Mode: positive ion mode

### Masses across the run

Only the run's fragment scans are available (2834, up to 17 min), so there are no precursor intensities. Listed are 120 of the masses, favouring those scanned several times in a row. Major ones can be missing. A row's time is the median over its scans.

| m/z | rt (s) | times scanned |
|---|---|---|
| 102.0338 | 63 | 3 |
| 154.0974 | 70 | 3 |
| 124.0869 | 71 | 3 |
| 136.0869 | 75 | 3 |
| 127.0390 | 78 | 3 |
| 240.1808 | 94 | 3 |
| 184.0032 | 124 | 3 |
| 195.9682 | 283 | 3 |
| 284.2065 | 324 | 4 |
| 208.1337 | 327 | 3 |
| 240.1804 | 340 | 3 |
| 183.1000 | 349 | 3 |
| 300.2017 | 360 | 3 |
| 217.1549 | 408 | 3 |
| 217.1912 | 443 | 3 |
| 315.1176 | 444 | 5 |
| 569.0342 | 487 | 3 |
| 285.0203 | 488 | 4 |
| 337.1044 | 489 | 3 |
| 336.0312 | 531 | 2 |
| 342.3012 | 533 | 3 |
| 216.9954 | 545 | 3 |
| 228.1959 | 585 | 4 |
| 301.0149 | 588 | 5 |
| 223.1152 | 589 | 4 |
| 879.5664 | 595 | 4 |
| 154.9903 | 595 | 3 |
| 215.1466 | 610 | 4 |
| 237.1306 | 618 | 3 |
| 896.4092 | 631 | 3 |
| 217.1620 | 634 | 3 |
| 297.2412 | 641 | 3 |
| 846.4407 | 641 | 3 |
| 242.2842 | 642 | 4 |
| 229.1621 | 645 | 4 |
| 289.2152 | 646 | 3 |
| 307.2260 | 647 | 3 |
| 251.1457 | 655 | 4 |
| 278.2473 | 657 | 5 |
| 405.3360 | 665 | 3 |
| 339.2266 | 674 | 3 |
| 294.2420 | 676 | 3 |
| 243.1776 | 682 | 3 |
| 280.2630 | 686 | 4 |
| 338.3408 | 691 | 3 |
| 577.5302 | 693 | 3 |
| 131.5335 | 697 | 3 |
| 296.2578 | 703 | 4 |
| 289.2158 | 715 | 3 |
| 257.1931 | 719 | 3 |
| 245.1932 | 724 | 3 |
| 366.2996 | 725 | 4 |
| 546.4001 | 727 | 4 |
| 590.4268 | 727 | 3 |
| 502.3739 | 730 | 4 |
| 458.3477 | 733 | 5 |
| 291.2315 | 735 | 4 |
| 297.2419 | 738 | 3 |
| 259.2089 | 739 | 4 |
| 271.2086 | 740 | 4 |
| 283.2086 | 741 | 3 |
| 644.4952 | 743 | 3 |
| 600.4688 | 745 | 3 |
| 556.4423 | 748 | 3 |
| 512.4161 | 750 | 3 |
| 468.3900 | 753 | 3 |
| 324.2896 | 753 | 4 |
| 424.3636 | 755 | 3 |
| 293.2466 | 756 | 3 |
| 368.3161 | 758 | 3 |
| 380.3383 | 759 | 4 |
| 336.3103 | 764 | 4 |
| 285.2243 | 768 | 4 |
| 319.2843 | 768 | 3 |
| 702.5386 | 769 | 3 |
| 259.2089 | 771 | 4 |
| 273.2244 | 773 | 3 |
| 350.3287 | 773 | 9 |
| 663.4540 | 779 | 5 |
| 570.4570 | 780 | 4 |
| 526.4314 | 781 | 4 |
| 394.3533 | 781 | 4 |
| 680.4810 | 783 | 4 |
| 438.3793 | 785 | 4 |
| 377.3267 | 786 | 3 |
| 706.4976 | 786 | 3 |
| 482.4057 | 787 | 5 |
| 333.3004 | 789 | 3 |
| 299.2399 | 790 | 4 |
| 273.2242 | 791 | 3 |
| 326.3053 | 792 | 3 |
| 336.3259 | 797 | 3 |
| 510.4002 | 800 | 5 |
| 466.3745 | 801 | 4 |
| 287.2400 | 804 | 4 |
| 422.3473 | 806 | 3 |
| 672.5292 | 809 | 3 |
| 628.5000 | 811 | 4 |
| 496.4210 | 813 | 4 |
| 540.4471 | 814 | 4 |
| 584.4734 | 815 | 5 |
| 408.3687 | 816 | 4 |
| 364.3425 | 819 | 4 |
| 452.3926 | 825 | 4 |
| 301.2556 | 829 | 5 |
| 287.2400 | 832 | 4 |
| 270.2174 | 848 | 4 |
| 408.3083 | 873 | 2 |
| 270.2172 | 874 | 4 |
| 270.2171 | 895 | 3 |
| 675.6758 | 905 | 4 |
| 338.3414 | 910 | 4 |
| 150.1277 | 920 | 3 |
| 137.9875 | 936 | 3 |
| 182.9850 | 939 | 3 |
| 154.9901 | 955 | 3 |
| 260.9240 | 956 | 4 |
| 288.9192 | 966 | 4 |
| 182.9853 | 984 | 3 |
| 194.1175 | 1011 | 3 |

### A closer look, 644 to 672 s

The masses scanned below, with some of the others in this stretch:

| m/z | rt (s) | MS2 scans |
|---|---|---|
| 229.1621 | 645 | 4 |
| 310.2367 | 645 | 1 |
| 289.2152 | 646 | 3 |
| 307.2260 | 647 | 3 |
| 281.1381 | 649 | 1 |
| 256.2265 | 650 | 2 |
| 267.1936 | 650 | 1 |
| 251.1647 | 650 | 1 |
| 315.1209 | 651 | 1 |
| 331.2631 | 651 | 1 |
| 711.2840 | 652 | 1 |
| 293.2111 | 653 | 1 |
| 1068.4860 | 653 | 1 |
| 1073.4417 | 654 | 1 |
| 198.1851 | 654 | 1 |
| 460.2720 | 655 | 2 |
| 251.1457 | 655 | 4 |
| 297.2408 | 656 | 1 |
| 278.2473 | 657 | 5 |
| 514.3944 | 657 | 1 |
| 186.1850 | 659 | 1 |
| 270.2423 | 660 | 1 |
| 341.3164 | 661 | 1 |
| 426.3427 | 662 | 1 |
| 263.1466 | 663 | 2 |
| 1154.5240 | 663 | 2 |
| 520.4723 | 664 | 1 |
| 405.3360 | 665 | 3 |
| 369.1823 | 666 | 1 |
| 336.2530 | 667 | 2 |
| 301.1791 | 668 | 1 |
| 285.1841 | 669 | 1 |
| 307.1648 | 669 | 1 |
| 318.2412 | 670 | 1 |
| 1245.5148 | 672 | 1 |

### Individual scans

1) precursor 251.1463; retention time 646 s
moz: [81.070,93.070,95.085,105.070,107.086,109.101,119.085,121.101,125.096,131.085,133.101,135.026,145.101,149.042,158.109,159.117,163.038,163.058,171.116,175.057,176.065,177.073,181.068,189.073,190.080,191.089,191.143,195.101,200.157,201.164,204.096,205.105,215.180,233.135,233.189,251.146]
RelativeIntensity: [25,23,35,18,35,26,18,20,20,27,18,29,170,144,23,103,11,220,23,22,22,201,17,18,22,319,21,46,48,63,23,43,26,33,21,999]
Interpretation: C15H23OS+; most likely C15H22OS as [M+H]+. No structure assigned. Confidence 0.75.
Fragment ions:
- 81.070: C6H9+ loss of C9H14OS
- 93.070: C7H9+ loss of C8H14OS
- 95.085: C7H11+ loss of C8H12OS
- 105.070: C8H9+ loss of C7H14OS
- 107.086: C8H11+ loss of C7H12OS
- 109.101: C8H13+ loss of C7H10OS
- 119.085: C9H11+ loss of C6H12OS
- 121.101: C9H13+ loss of C6H10OS
- 125.096: C8H13O+ loss of C7H10S
- 131.085: C10H11+ loss of C5H12OS
- 133.101: C10H13+ loss of C5H10OS
- 135.026: C8H7S+ loss of C7H16O
- 145.101: C11H13+ loss of C4H10OS
- 149.042: C9H9S+ loss of C6H14O
- 159.117: C12H15+ loss of C3H8OS
- 163.058: C10H11S+ loss of C5H12O
- 171.116: C13H15+
- 177.073: C11H13S+ loss of C4H10O
- 181.068: C10H13OS+ loss of C5H10
- 189.073: C12H13S+
- 191.089: C12H15S+ loss of C3H8O
- 191.143: C13H19O+ loss of C2H4S
- 200.157: C15H20+•
- 201.164: C15H21+ loss of H2OS
- 205.105: C13H17S+ loss of C2H6O
- 233.135: C15H21S+ loss of H2O
- 251.146: precursor

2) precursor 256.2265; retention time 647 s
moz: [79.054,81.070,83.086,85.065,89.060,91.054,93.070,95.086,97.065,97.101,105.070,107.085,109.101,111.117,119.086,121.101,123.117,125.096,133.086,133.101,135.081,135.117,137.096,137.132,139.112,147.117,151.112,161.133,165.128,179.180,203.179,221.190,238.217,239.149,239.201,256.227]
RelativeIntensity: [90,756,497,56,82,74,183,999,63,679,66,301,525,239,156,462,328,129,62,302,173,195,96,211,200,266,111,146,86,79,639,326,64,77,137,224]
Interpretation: The ion is C15H30NO2+. Confidence 0.99.
Fragment ions:
- 79.054: C6H7+
- 81.070: C6H9+ loss of C9H21NO2
- 83.086: C6H11+ loss of C9H19NO2
- 85.065: C5H9O+ loss of C10H21NO
- 91.054: C7H7+
- 93.070: C7H9+
- 95.086: C7H11+ loss of C8H19NO2
- 97.065: C6H9O+ loss of C9H21NO
- 97.101: C7H13+ loss of C8H17NO2
- 105.070: C8H9+
- 107.085: C8H11+
- 109.101: C8H13+ loss of C7H17NO2
- 111.117: C8H15+ loss of C7H15NO2
- 119.086: C9H11+
- 121.101: C9H13+
- 123.117: C9H15+ loss of C6H15NO2
- 125.096: C8H13O+ loss of C7H17NO
- 133.101: C10H13+
- 135.081: C9H11O+
- 135.117: C10H15+
- 137.096: C9H13O+
- 137.132: C10H17+ loss of C5H13NO2
- 139.112: C9H15O+ loss of C6H15NO
- 161.133: C12H17+
- 179.180: C13H23+ loss of C2H7NO2
- 203.179: C15H23+ loss of 2 H2O + NH3
- 221.190: C15H25O+ loss of H2O + NH3
- 238.217: C15H28NO+ loss of H2O
- 239.201: C15H27O2+ loss of NH3
- 256.227: precursor

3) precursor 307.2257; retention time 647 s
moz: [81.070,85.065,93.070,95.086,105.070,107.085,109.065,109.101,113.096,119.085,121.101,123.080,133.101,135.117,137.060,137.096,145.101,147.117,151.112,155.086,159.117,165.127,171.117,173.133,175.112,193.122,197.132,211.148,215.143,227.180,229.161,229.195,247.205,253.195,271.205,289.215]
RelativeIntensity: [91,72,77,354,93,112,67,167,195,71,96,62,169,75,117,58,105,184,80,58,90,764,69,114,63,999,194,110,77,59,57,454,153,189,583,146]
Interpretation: The ion is C19H31O3+. Confidence 0.91.
Fragment ions:
- 81.070: C6H9+
- 85.065: C5H9O+
- 93.070: C7H9+
- 95.086: C7H11+
- 105.070: C8H9+
- 107.085: C8H11+
- 109.065: C7H9O+ loss of C12H22O2
- 109.101: C8H13+ loss of C11H18O3
- 113.096: C7H13O+ loss of C12H18O2
- 119.085: C9H11+ loss of C10H20O3
- 121.101: C9H13+ loss of C10H18O3
- 123.080: C8H11O+ loss of C11H20O2
- 133.101: C10H13+ loss of C9H18O3
- 135.117: C10H15+ loss of C9H16O3
- 137.060: C8H9O2+ loss of C11H22O
- 137.096: C9H13O+ loss of C10H18O2
- 145.101: C11H13+ loss of C8H18O3
- 147.117: C11H15+ loss of C8H16O3
- 151.112: C10H15O+ loss of C9H16O2
- 155.086: C12H11+
- 159.117: C12H15+ loss of C7H16O3
- 165.127: C11H17O+ loss of C8H14O2
- 173.133: C13H17+ loss of C6H14O3
- 175.112: C12H15O+ loss of C7H16O2
- 193.122: C12H17O2+ loss of C7H14O
- 211.148: C16H19+
- 227.180: C17H23+
- 229.195: C17H25+ loss of C2H6O3
- 247.205: C17H27O+ loss of C2H4O2
- 253.195: C19H25+ loss of 3 H2O
- 271.205: C19H27O+ loss of 2 H2O
- 289.215: C19H29O2+ loss of H2O

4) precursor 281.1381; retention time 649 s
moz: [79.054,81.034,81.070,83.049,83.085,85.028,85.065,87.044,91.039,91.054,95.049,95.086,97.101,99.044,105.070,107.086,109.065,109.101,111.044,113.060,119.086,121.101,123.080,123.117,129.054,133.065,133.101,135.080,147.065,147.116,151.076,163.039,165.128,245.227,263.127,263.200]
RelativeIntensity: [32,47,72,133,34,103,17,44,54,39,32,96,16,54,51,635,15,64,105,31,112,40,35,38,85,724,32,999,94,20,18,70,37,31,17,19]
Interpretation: Ion formula probably C15H21O5+. Confidence 0.73.
Fragment ions:
- 81.034: C5H5O+
- 81.070: C6H9+
- 83.049: C5H7O+ loss of C10H14O4
- 85.028: C4H5O2+ loss of C11H16O3
- 87.044: C4H7O2+ loss of C11H14O3
- 91.039: C3H7O3+ loss of C12H14O2
- 95.086: C7H11+ loss of C8H10O5
- 99.044: C5H7O2+ loss of C10H14O3
- 105.070: C8H9+ loss of C7H12O5
- 107.086: C8H11+ loss of C7H10O5
- 109.101: C8H13+ loss of C7H8O5
- 111.044: C6H7O2+ loss of C9H14O3
- 119.086: C9H11+ loss of C6H10O5
- 121.101: C9H13+ loss of C6H8O5
- 129.054: C6H9O3+ loss of C9H12O2
- 133.065: C9H9O+ loss of C6H12O4
- 135.080: C9H11O+ loss of C6H10O4
- 147.065: C6H11O4+ loss of C9H10O
- 163.039: C9H7O3+ loss of C6H14O2

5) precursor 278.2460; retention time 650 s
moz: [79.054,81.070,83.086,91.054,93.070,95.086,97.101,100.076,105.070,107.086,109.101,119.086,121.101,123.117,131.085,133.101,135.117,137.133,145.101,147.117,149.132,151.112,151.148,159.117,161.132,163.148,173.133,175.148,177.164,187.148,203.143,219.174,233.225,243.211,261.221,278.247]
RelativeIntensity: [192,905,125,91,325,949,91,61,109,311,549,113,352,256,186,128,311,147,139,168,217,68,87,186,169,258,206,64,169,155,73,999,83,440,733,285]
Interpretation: The ion is C18H32NO+. Confidence 0.96.
Fragment ions:
- 79.054: C6H7+ loss of C12H25NO
- 81.070: C6H9+ loss of C12H23NO
- 83.086: C6H11+ loss of C12H21NO
- 91.054: C7H7+ loss of C11H25NO
- 93.070: C7H9+ loss of C11H23NO
- 95.086: C7H11+ loss of C11H21NO
- 97.101: C7H13+ loss of C11H19NO
- 100.076: C5H10NO+ loss of C13H22
- 105.070: C8H9+ loss of C10H23NO
- 107.086: C8H11+ loss of C10H21NO
- 109.101: C8H13+ loss of C10H19NO
- 119.086: C9H11+ loss of C9H21NO
- 121.101: C9H13+ loss of C9H19NO
- 123.117: C9H15+ loss of C9H17NO
- 131.085: C10H11+
- 133.101: C10H13+ loss of C8H19NO
- 135.117: C10H15+ loss of C8H17NO
- 137.133: C10H17+ loss of C8H15NO
- 145.101: C11H13+
- 147.117: C11H15+ loss of C7H17NO
- 149.132: C11H17+ loss of C7H15NO
- 151.112: C10H15O+ loss of C8H17N
- 151.148: C11H19+ loss of C7H13NO
- 161.132: C12H17+ loss of C6H15NO
- 163.148: C12H19+ loss of C6H13NO
- 175.148: C13H19+ loss of C5H13NO
- 177.164: C13H21+ loss of C5H11NO
- 219.174: C15H23O+ loss of C3H9N
- 233.225: C17H29+ loss of CH3NO
- 243.211: C18H27+ loss of H2O + NH3
- 261.221: C18H29O+ loss of NH3
- 278.247: precursor

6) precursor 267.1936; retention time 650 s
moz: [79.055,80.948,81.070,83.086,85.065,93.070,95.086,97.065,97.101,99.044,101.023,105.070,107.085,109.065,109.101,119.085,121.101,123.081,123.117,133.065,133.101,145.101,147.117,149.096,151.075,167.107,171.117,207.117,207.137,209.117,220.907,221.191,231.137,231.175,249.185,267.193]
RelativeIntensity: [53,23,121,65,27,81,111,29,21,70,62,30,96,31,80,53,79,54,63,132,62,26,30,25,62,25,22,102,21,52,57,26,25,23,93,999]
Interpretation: Candidate ion formulas, none certain: C16H27O3+ 0.85. If C16H27O3+: assigned ions: 249.185 C16H25O2+, 231.175 C16H23O+, 221.191 C15H25O+, 209.117 C12H17O3+, 171.117 C13H15+, 167.107 C10H15O2+, 151.075 C9H11O2+, 149.096 C10H13O+, 147.117 C11H15+, 145.101 C11H13+, 133.101 C10H13+, 133.065 C9H9O+, 123.117 C9H15+, 123.081 C8H11O+, 121.101 C9H13+, 119.085 C9H11+, 109.101 C8H13+, 109.065 C7H9O+, 107.085 C8H11+, 105.070 C8H9+, 101.023 C4H5O3+, 99.044 C5H7O2+, 97.101 C7H13+, 97.065 C6H9O+, 95.086 C7H11+, 93.070 C7H9+, 85.065 C5H9O+, 83.086 C6H11+, 81.070 C6H9+, 79.055 C6H7+.

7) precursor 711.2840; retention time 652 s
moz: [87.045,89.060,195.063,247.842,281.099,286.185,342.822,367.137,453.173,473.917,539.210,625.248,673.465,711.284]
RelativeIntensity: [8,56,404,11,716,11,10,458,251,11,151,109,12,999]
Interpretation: The ion is C32H48NaO16+. Confidence 0.99.
Fragment ions:
- 89.060: C4H9O2+
- 195.063: C8H12NaO4+
- 281.099: C12H18NaO6+
- 711.284: precursor

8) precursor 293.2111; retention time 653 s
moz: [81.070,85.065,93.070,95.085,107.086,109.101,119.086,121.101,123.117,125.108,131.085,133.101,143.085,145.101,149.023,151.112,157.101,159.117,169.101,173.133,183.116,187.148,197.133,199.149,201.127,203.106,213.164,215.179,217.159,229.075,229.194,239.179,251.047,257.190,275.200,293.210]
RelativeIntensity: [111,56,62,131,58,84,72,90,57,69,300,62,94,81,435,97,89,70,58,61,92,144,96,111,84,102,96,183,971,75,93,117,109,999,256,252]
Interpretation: The ion is C18H29O3+. Confidence 1.00.
Fragment ions:
- 81.070: C6H9+
- 85.065: C5H9O+
- 93.070: C7H9+
- 95.085: C7H11+ loss of C11H18O3
- 107.086: C8H11+ loss of C10H18O3
- 109.101: C8H13+ loss of C10H16O3
- 119.086: C9H11+ loss of C9H18O3
- 121.101: C9H13+ loss of C9H16O3
- 123.117: C9H15+ loss of C9H14O3
- 131.085: C10H11+ loss of C8H18O3
- 133.101: C10H13+ loss of C8H16O3
- 143.085: C11H11+
- 145.101: C11H13+ loss of C7H16O3
- 151.112: C10H15O+ loss of C8H14O2
- 157.101: C12H13+
- 159.117: C12H15+ loss of C6H14O3
- 173.133: C13H17+ loss of C5H12O3
- 187.148: C14H19+ loss of C4H10O3
- 197.133: C15H17+
- 199.149: C15H19+
- 213.164: C16H21+
- 215.179: C16H23+ loss of C2H6O3
- 217.159: C15H21O+ loss of C3H8O2
- 229.194: C17H25+ loss of CH2O2 + H2O
- 239.179: C18H23+ loss of 3 H2O
- 257.190: C18H25O+ loss of 2 H2O
- 275.200: C18H27O2+ loss of H2O
- 293.210: precursor

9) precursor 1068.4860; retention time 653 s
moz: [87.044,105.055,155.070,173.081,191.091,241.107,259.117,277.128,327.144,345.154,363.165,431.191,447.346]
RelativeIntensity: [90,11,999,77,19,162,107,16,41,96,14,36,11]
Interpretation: C48H78NO25+; most likely C48H74O25 as [M+NH4]+. No structure assigned. Confidence 0.90.
Fragment ions:
- 87.044: C4H7O2+
- 155.070: C8H11O3+
- 173.081: C8H13O4+
- 241.107: C12H17O5+
- 259.117: C12H19O6+
- 327.144: C16H23O7+
- 345.154: C16H25O8+
Chance of each structure for C48H74O25 [M+NH4]+:
- CC(O)CC(=O)OC(C)CC(=O)OC(C)CC(=O)OC(C)CC(=O)OC(C)CC(=O)OC(C)CC(=O)OC(C)CC(=O)OC(C)CC(=O)OC(C)CC(=O)OC(C)CC(=O)OC(C)CC(=O)OC(C)CC(=O)O (in silico) 0.21
- not listed 0.79

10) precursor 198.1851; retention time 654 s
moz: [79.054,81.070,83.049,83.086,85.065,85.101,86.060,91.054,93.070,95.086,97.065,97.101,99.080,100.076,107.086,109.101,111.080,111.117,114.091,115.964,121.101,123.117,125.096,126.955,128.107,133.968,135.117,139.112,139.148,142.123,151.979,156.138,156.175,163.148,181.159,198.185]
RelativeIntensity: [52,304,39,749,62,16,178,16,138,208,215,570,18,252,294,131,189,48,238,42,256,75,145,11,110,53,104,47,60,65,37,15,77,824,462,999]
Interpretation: Level 3: related to the [M+H-H2O]+ ion of 3-hydroxylauric acid, CCCCCCCCCC(O)CC(=O)O, with +HN -O (-0.9840 Da). Ion formula C12H24NO+. Likely change: O replaced by NH (such as acid to amide).
Fragment ions:
- 79.054: C6H7+
- 81.070: C6H9+ loss of C6H15NO
- 83.049: C5H7O+ loss of C7H17N
- 83.086: C6H11+ loss of C6H13NO
- 85.065: C5H9O+ loss of C7H15N
- 85.101: C6H13+ loss of C6H11NO
- 86.060: C4H8NO+ loss of C8H16
- 93.070: C7H9+
- 95.086: C7H11+ loss of C5H13NO
- 97.065: C6H9O+ loss of C6H15N
- 97.101: C7H13+ loss of C5H11NO
- 99.080: C6H11O+ loss of C6H13N
- 100.076: C5H10NO+ loss of C7H14
- 107.086: C8H11+
- 109.101: C8H13+ loss of C4H11NO
- 111.080: C7H11O+ loss of C5H13N
- 111.117: C8H15+ loss of C4H9NO
- 114.091: C6H12NO+ loss of C6H12
- 121.101: C9H13+
- 123.117: C9H15+ loss of C3H9NO
- 125.096: C8H13O+ loss of C4H11N
- 128.107: C7H14NO+ loss of C5H10
- 135.117: C10H15+
- 139.112: C9H15O+ loss of C3H9N
- 139.148: C10H19+ loss of C2H5NO
- 142.123: C8H16NO+ loss of C4H8
- 163.148: C12H19+ loss of H2O + NH3
- 181.159: C12H21O+ loss of NH3
- 198.185: precursor

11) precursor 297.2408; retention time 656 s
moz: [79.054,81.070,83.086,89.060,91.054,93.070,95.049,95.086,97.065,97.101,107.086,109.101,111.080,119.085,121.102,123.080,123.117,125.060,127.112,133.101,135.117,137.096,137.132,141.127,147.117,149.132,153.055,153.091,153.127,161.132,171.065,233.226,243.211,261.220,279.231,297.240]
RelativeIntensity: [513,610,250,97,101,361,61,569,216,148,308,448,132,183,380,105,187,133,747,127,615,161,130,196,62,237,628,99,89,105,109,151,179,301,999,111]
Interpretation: The ion is C18H33O3+. Confidence 1.00.
Fragment ions:
- 79.054: C6H7+
- 81.070: C6H9+
- 83.086: C6H11+
- 91.054: C7H7+
- 93.070: C7H9+
- 95.049: C6H7O+
- 95.086: C7H11+
- 97.065: C6H9O+
- 97.101: C7H13+
- 107.086: C8H11+ loss of C10H22O3
- 109.101: C8H13+ loss of C10H20O3
- 111.080: C7H11O+ loss of C11H22O2
- 119.085: C9H11+
- 121.102: C9H13+ loss of C9H20O3
- 123.080: C8H11O+ loss of C10H22O2
- 123.117: C9H15+ loss of C9H18O3
- 125.060: C7H9O2+ loss of C11H24O
- 127.112: C8H15O+ loss of C10H18O2
- 133.101: C10H13+
- 135.117: C10H15+ loss of C8H18O3
- 137.096: C9H13O+ loss of C9H20O2
- 137.132: C10H17+ loss of C8H16O3
- 141.127: C9H17O+ loss of C9H16O2
- 147.117: C11H15+
- 149.132: C11H17+ loss of C7H16O3
- 153.091: C9H13O2+ loss of C9H20O
- 153.127: C10H17O+ loss of C8H16O2
- 161.132: C12H17+
- 233.226: C17H29+ loss of CH2O2 + H2O
- 243.211: C18H27+ loss of 3 H2O
- 261.220: C18H29O+ loss of 2 H2O
- 279.231: C18H31O2+ loss of H2O
- 297.240: precursor

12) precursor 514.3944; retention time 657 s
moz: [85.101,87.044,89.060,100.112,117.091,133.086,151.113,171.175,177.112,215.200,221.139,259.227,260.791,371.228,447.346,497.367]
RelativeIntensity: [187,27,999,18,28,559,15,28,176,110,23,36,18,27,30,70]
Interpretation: Tentatively CCCCCCCCCOCCOCCOCCOCCOCCOCCOCCOCCO (C25H52O9, [M+NH4]+). Confidence 0.65. Class: Organooxygen compounds.
Fragment ions:
- 85.101: C6H13+
- 89.060: C4H9O2+
- 133.086: C6H13O3+
- 177.112: C8H17O4+
- 215.200: C13H27O2+
- 497.367: C25H53O9+ loss of NH3
Chance of each structure for C25H52O9 [M+NH4]+:
- CCCCCCCCCOCCOCCOCCOCCOCCOCCOCCOCCO 0.65
- not listed 0.35

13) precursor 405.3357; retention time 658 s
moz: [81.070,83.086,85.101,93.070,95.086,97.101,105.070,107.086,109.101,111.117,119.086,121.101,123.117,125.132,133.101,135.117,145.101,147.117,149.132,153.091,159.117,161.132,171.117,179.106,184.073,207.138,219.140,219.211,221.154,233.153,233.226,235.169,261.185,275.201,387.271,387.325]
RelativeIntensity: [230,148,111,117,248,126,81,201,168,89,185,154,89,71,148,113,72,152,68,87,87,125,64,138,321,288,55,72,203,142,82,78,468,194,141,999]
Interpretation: Neutral losses: H2O to 387.325. Fragments with one fitting formula: 171.117 C13H15+, 161.132 C12H17+, 159.117 C12H15+, 149.132 C11H17+, 147.117 C11H15+, 145.101 C11H13+, 135.117 C10H15+, 133.101 C10H13+, 125.132 C9H17+, 123.117 C9H15+, 121.101 C9H13+, 119.086 C9H11+, 111.117 C8H15+, 109.101 C8H13+, 107.086 C8H11+, 105.070 C8H9+, 97.101 C7H13+, 95.086 C7H11+, 93.070 C7H9+, 85.101 C6H13+, 83.086 C6H11+, 81.070 C6H9+.

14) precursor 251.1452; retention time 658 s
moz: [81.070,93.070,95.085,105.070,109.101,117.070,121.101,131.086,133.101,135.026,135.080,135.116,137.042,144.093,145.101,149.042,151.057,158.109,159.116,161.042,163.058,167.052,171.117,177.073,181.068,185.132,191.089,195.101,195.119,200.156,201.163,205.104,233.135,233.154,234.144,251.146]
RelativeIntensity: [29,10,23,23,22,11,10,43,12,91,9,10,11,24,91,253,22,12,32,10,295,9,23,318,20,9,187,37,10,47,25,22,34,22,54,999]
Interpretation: C15H23OS+; most likely C15H22OS as [M+H]+. No structure assigned. Confidence 0.76.
Fragment ions:
- 81.070: C6H9+ loss of C9H14OS
- 95.085: C7H11+ loss of C8H12OS
- 105.070: C8H9+ loss of C7H14OS
- 109.101: C8H13+ loss of C7H10OS
- 131.086: C10H11+ loss of C5H12OS
- 135.026: C8H7S+ loss of C7H16O
- 145.101: C11H13+ loss of C4H10OS
- 149.042: C9H9S+ loss of C6H14O
- 151.057: C9H11S+ loss of C6H12O
- 159.116: C12H15+ loss of C3H8OS
- 163.058: C10H11S+ loss of C5H12O
- 171.117: C13H15+
- 177.073: C11H13S+ loss of C4H10O
- 181.068: C10H13OS+ loss of C5H10
- 191.089: C12H15S+ loss of C3H8O
- 200.156: C15H20+•
- 201.163: C15H21+ loss of H2OS
- 205.104: C13H17S+ loss of C2H6O
- 233.135: C15H21S+ loss of H2O
- 234.144: C15H22S+•
- 251.146: precursor

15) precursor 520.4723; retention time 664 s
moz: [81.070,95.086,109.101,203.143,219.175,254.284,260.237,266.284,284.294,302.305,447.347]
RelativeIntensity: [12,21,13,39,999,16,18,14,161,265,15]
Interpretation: C33H62NO3+; most likely C33H61NO3 as [M+H]+. No structure assigned. Confidence 0.71.
Fragment ions:
- 219.175: C15H23O+
- 284.294: C18H38NO+
- 302.305: C18H40NO2+

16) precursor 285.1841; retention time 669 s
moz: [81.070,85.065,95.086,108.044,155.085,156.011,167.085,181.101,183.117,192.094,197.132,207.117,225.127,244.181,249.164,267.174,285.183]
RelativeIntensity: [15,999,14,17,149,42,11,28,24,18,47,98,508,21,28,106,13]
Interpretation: The ion is C19H25O2+. Confidence 1.00.
Fragment ions:
- 85.065: C5H9O+
- 155.085: C12H11+ loss of C7H14O2
- 197.132: C15H17+ loss of C4H8O2
- 207.117: C16H15+
- 225.127: C16H17O+ loss of C3H8O
- 267.174: C19H23O+ loss of H2O
- 285.183: precursor

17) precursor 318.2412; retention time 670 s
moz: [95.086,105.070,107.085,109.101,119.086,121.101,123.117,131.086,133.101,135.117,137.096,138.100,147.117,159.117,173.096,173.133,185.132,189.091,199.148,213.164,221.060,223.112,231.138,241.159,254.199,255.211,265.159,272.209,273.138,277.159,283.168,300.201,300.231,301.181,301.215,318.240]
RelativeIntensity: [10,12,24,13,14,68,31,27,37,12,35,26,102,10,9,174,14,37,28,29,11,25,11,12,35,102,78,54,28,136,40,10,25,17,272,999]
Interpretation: Neutral losses: NH3 to 301.215. Fragments with one fitting formula: 173.133 C13H17+, 147.117 C11H15+, 133.101 C10H13+, 131.086 C10H11+, 123.117 C9H15+, 121.101 C9H13+, 119.086 C9H11+, 107.085 C8H11+.

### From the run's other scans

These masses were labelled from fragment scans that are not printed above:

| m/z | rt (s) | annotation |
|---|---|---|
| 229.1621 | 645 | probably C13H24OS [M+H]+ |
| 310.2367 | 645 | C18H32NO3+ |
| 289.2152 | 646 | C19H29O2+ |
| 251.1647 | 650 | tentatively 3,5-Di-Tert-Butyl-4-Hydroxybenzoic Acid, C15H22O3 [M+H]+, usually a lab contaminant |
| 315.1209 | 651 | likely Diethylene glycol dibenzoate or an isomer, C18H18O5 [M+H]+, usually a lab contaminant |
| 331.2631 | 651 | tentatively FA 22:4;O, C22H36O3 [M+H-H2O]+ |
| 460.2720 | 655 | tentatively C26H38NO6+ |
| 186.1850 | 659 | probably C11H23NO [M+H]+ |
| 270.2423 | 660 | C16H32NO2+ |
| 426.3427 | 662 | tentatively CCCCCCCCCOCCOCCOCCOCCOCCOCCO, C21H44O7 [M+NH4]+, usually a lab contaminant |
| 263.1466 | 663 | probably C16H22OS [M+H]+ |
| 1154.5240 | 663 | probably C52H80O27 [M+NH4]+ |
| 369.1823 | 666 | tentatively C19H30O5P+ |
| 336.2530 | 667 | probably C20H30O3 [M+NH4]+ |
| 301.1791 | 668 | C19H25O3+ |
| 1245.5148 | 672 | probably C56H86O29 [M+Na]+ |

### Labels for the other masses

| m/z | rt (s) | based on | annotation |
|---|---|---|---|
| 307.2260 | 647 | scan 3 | C19H31O3+ |
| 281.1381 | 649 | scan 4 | tentatively C15H21O5+ |
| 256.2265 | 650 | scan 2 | C15H30NO2+ |
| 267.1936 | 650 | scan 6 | no label |
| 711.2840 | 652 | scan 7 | C32H48NaO16+ |
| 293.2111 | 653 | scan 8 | C18H29O3+ |
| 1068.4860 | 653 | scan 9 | probably C48H74O25 [M+NH4]+ |
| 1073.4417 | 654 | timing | probably [M+Na]+ of the molecule that gives 1068.4860 (C48H74O25) |
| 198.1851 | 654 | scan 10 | C12H24NO+ |
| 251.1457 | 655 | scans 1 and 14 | probably C15H22OS [M+H]+ |
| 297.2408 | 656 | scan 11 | C18H33O3+ |
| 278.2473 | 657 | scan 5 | C18H32NO+ |
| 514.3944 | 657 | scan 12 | tentatively CCCCCCCCCOCCOCCOCCOCCOCCOCCOCCOCCO, C25H52O9 [M+NH4]+, usually a lab contaminant |
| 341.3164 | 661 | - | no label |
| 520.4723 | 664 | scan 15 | probably C33H61NO3 [M+H]+ |
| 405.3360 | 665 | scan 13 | no label |
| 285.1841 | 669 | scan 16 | C19H25O2+ |
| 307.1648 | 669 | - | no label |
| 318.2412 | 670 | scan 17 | no label |

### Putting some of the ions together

- At 653 s, 2 masses probably come from one molecule, C48H74O25: 1068.4860 [M+NH4]+ and 1073.4417 [M+Na]+.